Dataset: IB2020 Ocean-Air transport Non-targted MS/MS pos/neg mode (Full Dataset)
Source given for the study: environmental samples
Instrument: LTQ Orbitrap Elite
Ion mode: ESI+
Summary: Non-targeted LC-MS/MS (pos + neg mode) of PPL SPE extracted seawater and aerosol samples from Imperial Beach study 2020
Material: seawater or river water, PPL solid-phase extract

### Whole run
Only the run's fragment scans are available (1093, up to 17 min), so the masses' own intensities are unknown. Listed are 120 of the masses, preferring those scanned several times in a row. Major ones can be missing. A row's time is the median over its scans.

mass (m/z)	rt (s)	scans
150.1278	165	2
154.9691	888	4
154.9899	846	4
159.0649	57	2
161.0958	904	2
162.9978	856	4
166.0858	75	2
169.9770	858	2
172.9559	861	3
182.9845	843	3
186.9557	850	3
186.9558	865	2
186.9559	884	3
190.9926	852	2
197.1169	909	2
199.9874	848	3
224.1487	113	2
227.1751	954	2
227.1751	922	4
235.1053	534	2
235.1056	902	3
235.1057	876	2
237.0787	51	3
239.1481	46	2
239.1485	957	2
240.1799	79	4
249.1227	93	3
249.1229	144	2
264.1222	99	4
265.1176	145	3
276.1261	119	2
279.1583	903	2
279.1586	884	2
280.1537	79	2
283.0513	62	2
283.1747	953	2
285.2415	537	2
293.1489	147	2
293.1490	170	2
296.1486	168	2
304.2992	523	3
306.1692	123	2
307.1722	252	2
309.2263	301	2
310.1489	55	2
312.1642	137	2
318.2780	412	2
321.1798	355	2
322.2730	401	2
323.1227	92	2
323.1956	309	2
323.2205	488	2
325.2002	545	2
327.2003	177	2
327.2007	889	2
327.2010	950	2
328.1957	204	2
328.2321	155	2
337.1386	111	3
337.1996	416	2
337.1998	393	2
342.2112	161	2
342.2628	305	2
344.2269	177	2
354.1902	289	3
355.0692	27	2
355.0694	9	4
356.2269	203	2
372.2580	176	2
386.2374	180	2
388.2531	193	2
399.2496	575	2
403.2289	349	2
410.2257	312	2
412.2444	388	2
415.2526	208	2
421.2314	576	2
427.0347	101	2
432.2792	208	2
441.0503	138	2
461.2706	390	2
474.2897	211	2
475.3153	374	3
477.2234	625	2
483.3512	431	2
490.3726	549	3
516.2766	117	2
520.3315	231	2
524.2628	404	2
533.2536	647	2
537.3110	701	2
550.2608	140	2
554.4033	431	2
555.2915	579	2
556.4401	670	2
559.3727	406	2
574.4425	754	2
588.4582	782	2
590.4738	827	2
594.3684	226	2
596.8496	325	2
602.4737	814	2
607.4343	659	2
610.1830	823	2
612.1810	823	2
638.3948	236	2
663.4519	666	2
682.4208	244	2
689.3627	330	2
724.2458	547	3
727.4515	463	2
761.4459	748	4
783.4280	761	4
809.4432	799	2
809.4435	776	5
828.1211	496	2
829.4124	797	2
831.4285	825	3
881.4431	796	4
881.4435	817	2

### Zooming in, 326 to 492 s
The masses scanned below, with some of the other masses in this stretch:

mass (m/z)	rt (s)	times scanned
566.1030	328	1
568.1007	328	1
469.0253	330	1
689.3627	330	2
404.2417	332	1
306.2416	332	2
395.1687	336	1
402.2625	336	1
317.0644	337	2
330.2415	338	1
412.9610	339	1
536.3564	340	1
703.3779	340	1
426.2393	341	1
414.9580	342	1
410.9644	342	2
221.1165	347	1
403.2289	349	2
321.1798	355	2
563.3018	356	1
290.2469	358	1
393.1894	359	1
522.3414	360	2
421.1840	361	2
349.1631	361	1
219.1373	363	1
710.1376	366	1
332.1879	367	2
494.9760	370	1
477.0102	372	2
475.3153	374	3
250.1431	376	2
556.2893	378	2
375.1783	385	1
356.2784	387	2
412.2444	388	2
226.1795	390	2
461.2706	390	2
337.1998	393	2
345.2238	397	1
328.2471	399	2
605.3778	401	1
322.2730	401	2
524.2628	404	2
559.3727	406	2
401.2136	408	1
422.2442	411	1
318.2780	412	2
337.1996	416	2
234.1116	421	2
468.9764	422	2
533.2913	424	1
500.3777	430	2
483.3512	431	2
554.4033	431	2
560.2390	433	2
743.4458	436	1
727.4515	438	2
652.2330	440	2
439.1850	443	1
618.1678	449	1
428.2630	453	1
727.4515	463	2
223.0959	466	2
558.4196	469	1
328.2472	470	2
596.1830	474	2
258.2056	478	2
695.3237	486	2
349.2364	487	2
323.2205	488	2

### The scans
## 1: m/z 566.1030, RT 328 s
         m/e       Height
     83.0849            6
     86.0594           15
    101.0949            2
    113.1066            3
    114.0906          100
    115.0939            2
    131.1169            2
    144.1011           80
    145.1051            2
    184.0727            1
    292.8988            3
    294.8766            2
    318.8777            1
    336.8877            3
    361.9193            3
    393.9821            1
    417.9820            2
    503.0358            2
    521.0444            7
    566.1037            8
Small ions: 144.1011 C7H14NO2+, 114.0906 C6H12NO+, 86.0594 C4H8NO+, 83.0849 C6H11+. No formula scored well. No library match.

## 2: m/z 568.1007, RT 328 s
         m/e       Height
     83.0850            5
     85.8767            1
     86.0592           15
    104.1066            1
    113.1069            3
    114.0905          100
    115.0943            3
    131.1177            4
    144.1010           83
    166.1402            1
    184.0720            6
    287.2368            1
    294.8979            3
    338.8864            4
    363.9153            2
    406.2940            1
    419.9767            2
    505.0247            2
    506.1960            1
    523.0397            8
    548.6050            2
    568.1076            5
Small ions: 144.1010 C7H14NO2+, 114.0905 C6H12NO+, 86.0592 C4H8NO+, 83.0850 C6H11+. No formula scored well. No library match.

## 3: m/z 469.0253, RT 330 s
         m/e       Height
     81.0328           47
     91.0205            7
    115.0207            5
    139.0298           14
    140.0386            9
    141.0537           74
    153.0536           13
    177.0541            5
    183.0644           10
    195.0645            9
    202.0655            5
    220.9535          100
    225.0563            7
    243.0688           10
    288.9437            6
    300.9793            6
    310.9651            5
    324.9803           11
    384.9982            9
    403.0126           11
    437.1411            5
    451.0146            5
Small ions: 153.0536 C8H9O3+, 141.0537 C7H9O3+, 81.0328 C5H5O+. No formula scored well. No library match.

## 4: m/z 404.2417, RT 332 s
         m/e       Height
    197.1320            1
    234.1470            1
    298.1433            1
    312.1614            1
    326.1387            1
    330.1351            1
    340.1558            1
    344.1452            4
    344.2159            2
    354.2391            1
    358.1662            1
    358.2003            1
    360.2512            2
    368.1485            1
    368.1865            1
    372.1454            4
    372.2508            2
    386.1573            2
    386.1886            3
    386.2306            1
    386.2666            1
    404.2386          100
Neutral losses: H2O to 386.2306, CO2 to 360.2512. No formula scored well. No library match.

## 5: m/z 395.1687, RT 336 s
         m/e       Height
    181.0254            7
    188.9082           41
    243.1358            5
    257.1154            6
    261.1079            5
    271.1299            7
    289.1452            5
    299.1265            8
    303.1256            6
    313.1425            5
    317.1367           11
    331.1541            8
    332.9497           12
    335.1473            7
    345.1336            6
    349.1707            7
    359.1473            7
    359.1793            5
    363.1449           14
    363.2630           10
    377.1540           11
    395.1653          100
Neutral losses: 2 H2O to 359.1473, C2H4O2 to 335.1473. The ion is C20H27O8+. This scan alone may not settle the call.

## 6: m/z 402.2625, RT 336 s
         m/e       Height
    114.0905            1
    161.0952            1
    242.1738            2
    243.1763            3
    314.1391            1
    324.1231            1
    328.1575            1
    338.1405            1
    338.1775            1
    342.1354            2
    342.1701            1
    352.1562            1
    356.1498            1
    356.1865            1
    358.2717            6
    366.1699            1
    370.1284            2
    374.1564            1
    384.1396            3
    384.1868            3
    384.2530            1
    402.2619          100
Neutral losses: CO2 to 358.2717. Tentative composition C24H36NO4+. This scan alone may not settle the call.

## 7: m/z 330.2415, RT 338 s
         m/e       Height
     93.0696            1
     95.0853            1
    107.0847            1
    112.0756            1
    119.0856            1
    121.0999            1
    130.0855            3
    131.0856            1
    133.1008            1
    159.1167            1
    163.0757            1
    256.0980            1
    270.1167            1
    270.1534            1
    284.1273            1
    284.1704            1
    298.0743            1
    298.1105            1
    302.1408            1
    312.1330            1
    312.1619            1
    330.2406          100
Small ions: 130.0855 C6H12NO2+, 121.0999 C9H13+, 107.0847 C8H11+, 95.0853 C7H11+, 93.0696 C7H9+. No formula scored well. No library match.

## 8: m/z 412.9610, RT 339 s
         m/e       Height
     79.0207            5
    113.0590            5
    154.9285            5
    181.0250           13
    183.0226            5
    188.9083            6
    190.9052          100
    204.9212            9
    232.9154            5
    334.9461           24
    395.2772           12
Likely inorganic or metal-containing ion.

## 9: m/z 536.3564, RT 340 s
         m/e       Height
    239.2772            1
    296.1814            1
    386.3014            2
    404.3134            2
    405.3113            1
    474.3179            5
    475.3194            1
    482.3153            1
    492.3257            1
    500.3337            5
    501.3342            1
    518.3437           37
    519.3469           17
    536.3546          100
Neutral losses: H2O to 518.3437, 2 H2O to 500.3337. Assigned product ions: 518.3437 C30H48NO6+, 500.3337 C30H46NO5+, 474.3179 C28H44NO5+. Tentative composition C30H50NO7+.

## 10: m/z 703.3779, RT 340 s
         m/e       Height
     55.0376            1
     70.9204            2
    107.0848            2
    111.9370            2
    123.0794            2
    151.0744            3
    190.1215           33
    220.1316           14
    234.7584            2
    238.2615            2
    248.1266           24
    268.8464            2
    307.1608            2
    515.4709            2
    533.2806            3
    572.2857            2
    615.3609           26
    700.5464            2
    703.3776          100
Small ions: 151.0744 C9H11O2+, 123.0794 C8H11O+, 107.0848 C8H11+. Tentative formulas, best first: C37H55N2O11+, score 0.21. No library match.

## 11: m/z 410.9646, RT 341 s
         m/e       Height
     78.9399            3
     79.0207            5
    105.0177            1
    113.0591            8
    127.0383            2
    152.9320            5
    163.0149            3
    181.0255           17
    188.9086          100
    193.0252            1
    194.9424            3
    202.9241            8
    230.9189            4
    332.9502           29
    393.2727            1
Likely inorganic or metal-containing ion.

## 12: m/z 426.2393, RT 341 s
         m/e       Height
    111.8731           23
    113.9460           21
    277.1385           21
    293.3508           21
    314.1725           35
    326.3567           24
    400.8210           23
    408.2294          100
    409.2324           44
Tentative composition C23H37ClNO4+. This scan alone may not settle the call.

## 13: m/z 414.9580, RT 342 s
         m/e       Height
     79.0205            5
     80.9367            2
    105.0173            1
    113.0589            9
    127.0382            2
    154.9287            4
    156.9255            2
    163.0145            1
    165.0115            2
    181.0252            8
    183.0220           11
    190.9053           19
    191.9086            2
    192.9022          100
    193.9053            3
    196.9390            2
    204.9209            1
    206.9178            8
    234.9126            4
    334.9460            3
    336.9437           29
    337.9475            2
Likely inorganic or metal-containing ion.

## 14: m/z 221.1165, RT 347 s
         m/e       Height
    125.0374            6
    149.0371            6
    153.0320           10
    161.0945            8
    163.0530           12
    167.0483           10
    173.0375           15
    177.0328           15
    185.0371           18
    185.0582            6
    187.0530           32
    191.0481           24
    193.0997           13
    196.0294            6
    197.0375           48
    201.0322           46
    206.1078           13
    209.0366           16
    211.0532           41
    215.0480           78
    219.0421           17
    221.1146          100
The ion is C13H17O3+. This scan alone may not settle the call.

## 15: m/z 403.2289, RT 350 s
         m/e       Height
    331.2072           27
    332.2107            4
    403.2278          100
C18H36NaO8+; most likely C18H36O8 as [M+Na]+. No structure assigned.

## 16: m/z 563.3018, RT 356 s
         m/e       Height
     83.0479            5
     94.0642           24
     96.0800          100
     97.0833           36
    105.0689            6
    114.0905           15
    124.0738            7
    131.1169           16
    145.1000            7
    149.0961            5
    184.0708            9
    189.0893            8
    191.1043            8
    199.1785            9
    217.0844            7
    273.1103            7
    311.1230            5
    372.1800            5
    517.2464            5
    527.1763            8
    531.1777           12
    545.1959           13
Small ions: 145.1000 C11H13+, 131.1169 C6H15N2O+, 114.0905 C6H12NO+, 96.0800 C6H10N+, 94.0642 C6H8N+. No formula scored well. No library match.

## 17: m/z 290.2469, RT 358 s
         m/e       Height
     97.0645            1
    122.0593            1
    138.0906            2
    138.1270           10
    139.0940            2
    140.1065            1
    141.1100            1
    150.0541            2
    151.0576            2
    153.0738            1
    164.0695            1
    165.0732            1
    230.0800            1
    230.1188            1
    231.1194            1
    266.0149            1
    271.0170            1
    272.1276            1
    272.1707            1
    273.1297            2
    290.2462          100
The ion is C19H32NO+. This scan alone may not settle the call.

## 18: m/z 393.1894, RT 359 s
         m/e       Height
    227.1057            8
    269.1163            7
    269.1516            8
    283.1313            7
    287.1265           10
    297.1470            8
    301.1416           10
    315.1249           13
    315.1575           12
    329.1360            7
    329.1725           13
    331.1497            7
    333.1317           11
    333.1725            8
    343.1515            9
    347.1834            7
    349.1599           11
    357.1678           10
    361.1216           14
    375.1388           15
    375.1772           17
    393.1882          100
Neutral losses: H2O to 375.1772, 2 H2O to 357.1678, CH2O2 to 347.1834, CH2O2 + H2O to 329.1725. Assigned product ions: 375.1772 C21H27O6+, 329.1725 C20H25O4+, 315.1575 C19H23O4+. C21H29O7+; most likely C21H28O7 as [M+H]+. No structure assigned. Class: Prenol lipids.

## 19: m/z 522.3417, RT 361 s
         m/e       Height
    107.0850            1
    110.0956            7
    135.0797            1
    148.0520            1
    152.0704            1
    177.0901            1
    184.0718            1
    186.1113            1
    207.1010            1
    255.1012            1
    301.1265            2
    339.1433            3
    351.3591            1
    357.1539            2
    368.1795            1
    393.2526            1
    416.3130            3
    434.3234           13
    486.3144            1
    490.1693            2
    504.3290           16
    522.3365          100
Neutral losses: H2O to 504.3290. Small ions: 135.0797 C9H11O+, 110.0956 C7H12N+. No formula scored well. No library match.

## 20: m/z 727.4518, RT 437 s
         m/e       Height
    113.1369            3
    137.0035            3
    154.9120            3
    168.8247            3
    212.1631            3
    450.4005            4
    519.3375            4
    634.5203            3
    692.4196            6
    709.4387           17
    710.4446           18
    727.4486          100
Neutral losses: H2O to 709.4387. C41H63N2O9+; most likely C41H62N2O9 as [M+H]+. No structure assigned. This scan alone may not settle the call.

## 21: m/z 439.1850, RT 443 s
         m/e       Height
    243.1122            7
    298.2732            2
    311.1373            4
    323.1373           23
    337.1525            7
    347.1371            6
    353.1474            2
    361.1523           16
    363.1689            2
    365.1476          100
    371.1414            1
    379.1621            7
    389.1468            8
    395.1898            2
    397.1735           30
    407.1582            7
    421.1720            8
Fragments: 397.1735 C22H25N2O5+, 365.1476 C21H21N2O4+, 361.1523 C22H21N2O3+, 323.1373 C19H19N2O3+. C24H27N2O6+; most likely C24H26N2O6 as [M+H]+. No structure assigned.

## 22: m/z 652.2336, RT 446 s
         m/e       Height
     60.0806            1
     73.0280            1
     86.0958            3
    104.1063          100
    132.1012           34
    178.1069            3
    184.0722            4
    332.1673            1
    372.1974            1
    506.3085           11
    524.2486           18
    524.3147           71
Small ions: 132.1012 C6H14NO2+, 104.1063 C5H14NO+. No formula scored well. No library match.

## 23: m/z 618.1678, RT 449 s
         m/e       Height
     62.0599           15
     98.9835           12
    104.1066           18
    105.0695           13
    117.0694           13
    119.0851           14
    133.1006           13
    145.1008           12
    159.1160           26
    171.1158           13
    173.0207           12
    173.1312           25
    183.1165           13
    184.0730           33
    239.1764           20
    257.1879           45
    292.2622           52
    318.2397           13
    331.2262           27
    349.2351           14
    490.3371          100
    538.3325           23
Small ions: 173.1312 C13H17+, 159.1160 C12H15+, 119.0851 C9H11+, 104.1066 C5H14NO+, 62.0599 C2H8NO+. No formula scored well. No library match.

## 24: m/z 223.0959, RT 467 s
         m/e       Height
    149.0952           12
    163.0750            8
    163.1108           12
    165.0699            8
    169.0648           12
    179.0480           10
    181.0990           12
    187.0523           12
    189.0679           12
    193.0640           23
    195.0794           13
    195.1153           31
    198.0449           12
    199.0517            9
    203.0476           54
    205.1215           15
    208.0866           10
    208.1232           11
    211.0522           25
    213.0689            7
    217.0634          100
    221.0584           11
Neutral losses: 3 H2O to 169.0648, C2H2O3 to 149.0952. The ion is C12H15O4+. This scan alone may not settle the call.

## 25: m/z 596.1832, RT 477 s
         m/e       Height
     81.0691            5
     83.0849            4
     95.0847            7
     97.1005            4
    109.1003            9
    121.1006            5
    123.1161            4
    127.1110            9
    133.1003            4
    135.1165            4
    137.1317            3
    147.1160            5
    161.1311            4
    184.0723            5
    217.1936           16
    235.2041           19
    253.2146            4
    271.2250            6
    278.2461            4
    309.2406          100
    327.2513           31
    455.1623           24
Neutral losses: C2H8NO4P to 455.1623. Small ions: 127.1110 C8H15O+, 109.1003 C8H13+, 95.0847 C7H11+. No formula scored well. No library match.

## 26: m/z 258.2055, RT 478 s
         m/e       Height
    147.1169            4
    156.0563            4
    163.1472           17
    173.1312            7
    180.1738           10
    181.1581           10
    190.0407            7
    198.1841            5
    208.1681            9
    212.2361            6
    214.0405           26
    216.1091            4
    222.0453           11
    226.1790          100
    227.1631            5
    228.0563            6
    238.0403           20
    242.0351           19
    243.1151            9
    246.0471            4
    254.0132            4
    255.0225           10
Neutral losses: CH4O to 226.1790. C14H28NO3+; most likely C14H27NO3 as [M+H]+. No structure assigned. This scan alone may not settle the call.

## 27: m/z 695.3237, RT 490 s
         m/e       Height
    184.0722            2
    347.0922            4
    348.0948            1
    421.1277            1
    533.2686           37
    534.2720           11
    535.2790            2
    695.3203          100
Neutral losses: C6H10O5 to 533.2686. Assigned ions: 533.2686 C27H42NaO9+, 347.0922 C12H20NaO10+. Tentative composition C33H52NaO14+.

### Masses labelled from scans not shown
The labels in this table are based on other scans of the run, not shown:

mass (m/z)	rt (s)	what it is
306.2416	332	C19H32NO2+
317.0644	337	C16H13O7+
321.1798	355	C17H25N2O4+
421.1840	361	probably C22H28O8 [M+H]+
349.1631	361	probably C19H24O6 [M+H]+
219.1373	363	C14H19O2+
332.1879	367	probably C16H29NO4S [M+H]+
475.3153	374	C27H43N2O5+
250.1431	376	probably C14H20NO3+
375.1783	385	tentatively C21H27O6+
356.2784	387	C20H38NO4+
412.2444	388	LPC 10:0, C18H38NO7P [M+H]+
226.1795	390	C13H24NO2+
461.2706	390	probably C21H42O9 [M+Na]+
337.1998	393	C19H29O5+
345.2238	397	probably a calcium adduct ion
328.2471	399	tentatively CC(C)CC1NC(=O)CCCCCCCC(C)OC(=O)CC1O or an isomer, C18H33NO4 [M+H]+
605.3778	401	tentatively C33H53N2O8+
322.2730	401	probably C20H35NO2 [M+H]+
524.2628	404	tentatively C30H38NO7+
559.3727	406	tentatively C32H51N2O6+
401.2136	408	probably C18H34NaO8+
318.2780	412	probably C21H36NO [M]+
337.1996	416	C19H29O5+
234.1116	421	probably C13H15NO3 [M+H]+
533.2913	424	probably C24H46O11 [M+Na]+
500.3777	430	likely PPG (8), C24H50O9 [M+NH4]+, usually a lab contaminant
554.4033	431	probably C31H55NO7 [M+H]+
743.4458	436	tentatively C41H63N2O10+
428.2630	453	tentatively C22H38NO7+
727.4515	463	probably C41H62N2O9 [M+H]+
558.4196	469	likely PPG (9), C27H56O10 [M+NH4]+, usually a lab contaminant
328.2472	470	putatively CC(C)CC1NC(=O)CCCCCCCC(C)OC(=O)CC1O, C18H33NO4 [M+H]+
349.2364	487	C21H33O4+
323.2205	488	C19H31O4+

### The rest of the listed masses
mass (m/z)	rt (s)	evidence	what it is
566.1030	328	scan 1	unassigned
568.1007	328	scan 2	unassigned
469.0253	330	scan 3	unassigned
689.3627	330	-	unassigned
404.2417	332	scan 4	unassigned
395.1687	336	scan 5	probably C20H27O8+
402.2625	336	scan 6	tentatively C24H36NO4+
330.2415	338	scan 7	unassigned
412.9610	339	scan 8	probably an inorganic or metal-containing ion
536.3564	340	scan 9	tentatively C30H50NO7+
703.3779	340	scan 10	unassigned
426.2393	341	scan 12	tentatively C23H37ClNO4+
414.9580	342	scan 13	probably an inorganic or metal-containing ion
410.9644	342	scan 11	probably an inorganic or metal-containing ion
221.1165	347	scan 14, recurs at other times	probably C13H17O3+ (perhaps background, or a peak's tail)
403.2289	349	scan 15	probably C18H36O8 [M+Na]+
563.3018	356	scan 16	unassigned
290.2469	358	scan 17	probably C19H32NO+
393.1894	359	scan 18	probably C21H28O7 [M+H]+
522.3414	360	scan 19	unassigned
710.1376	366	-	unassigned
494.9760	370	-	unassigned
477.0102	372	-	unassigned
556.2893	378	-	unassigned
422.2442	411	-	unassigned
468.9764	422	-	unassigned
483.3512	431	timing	probably [M+H]+ of the molecule that gives 500.3777 (likely PPG (8)), usually a lab contaminant
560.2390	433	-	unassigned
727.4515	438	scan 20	probably C41H62N2O9 [M+H]+
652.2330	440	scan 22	unassigned
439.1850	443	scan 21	probably C24H26N2O6 [M+H]+
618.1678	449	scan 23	unassigned
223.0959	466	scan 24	probably C12H15O4+
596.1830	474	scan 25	unassigned
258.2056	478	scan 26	probably C14H27NO3 [M+H]+
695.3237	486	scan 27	tentatively C33H52NaO14+

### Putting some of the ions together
- At 430 s, 2 masses probably come from one molecule, likely PPG (8) (C24H50O9), usually a lab contaminant: 500.3777 [M+NH4]+ and 483.3512 [M+H]+.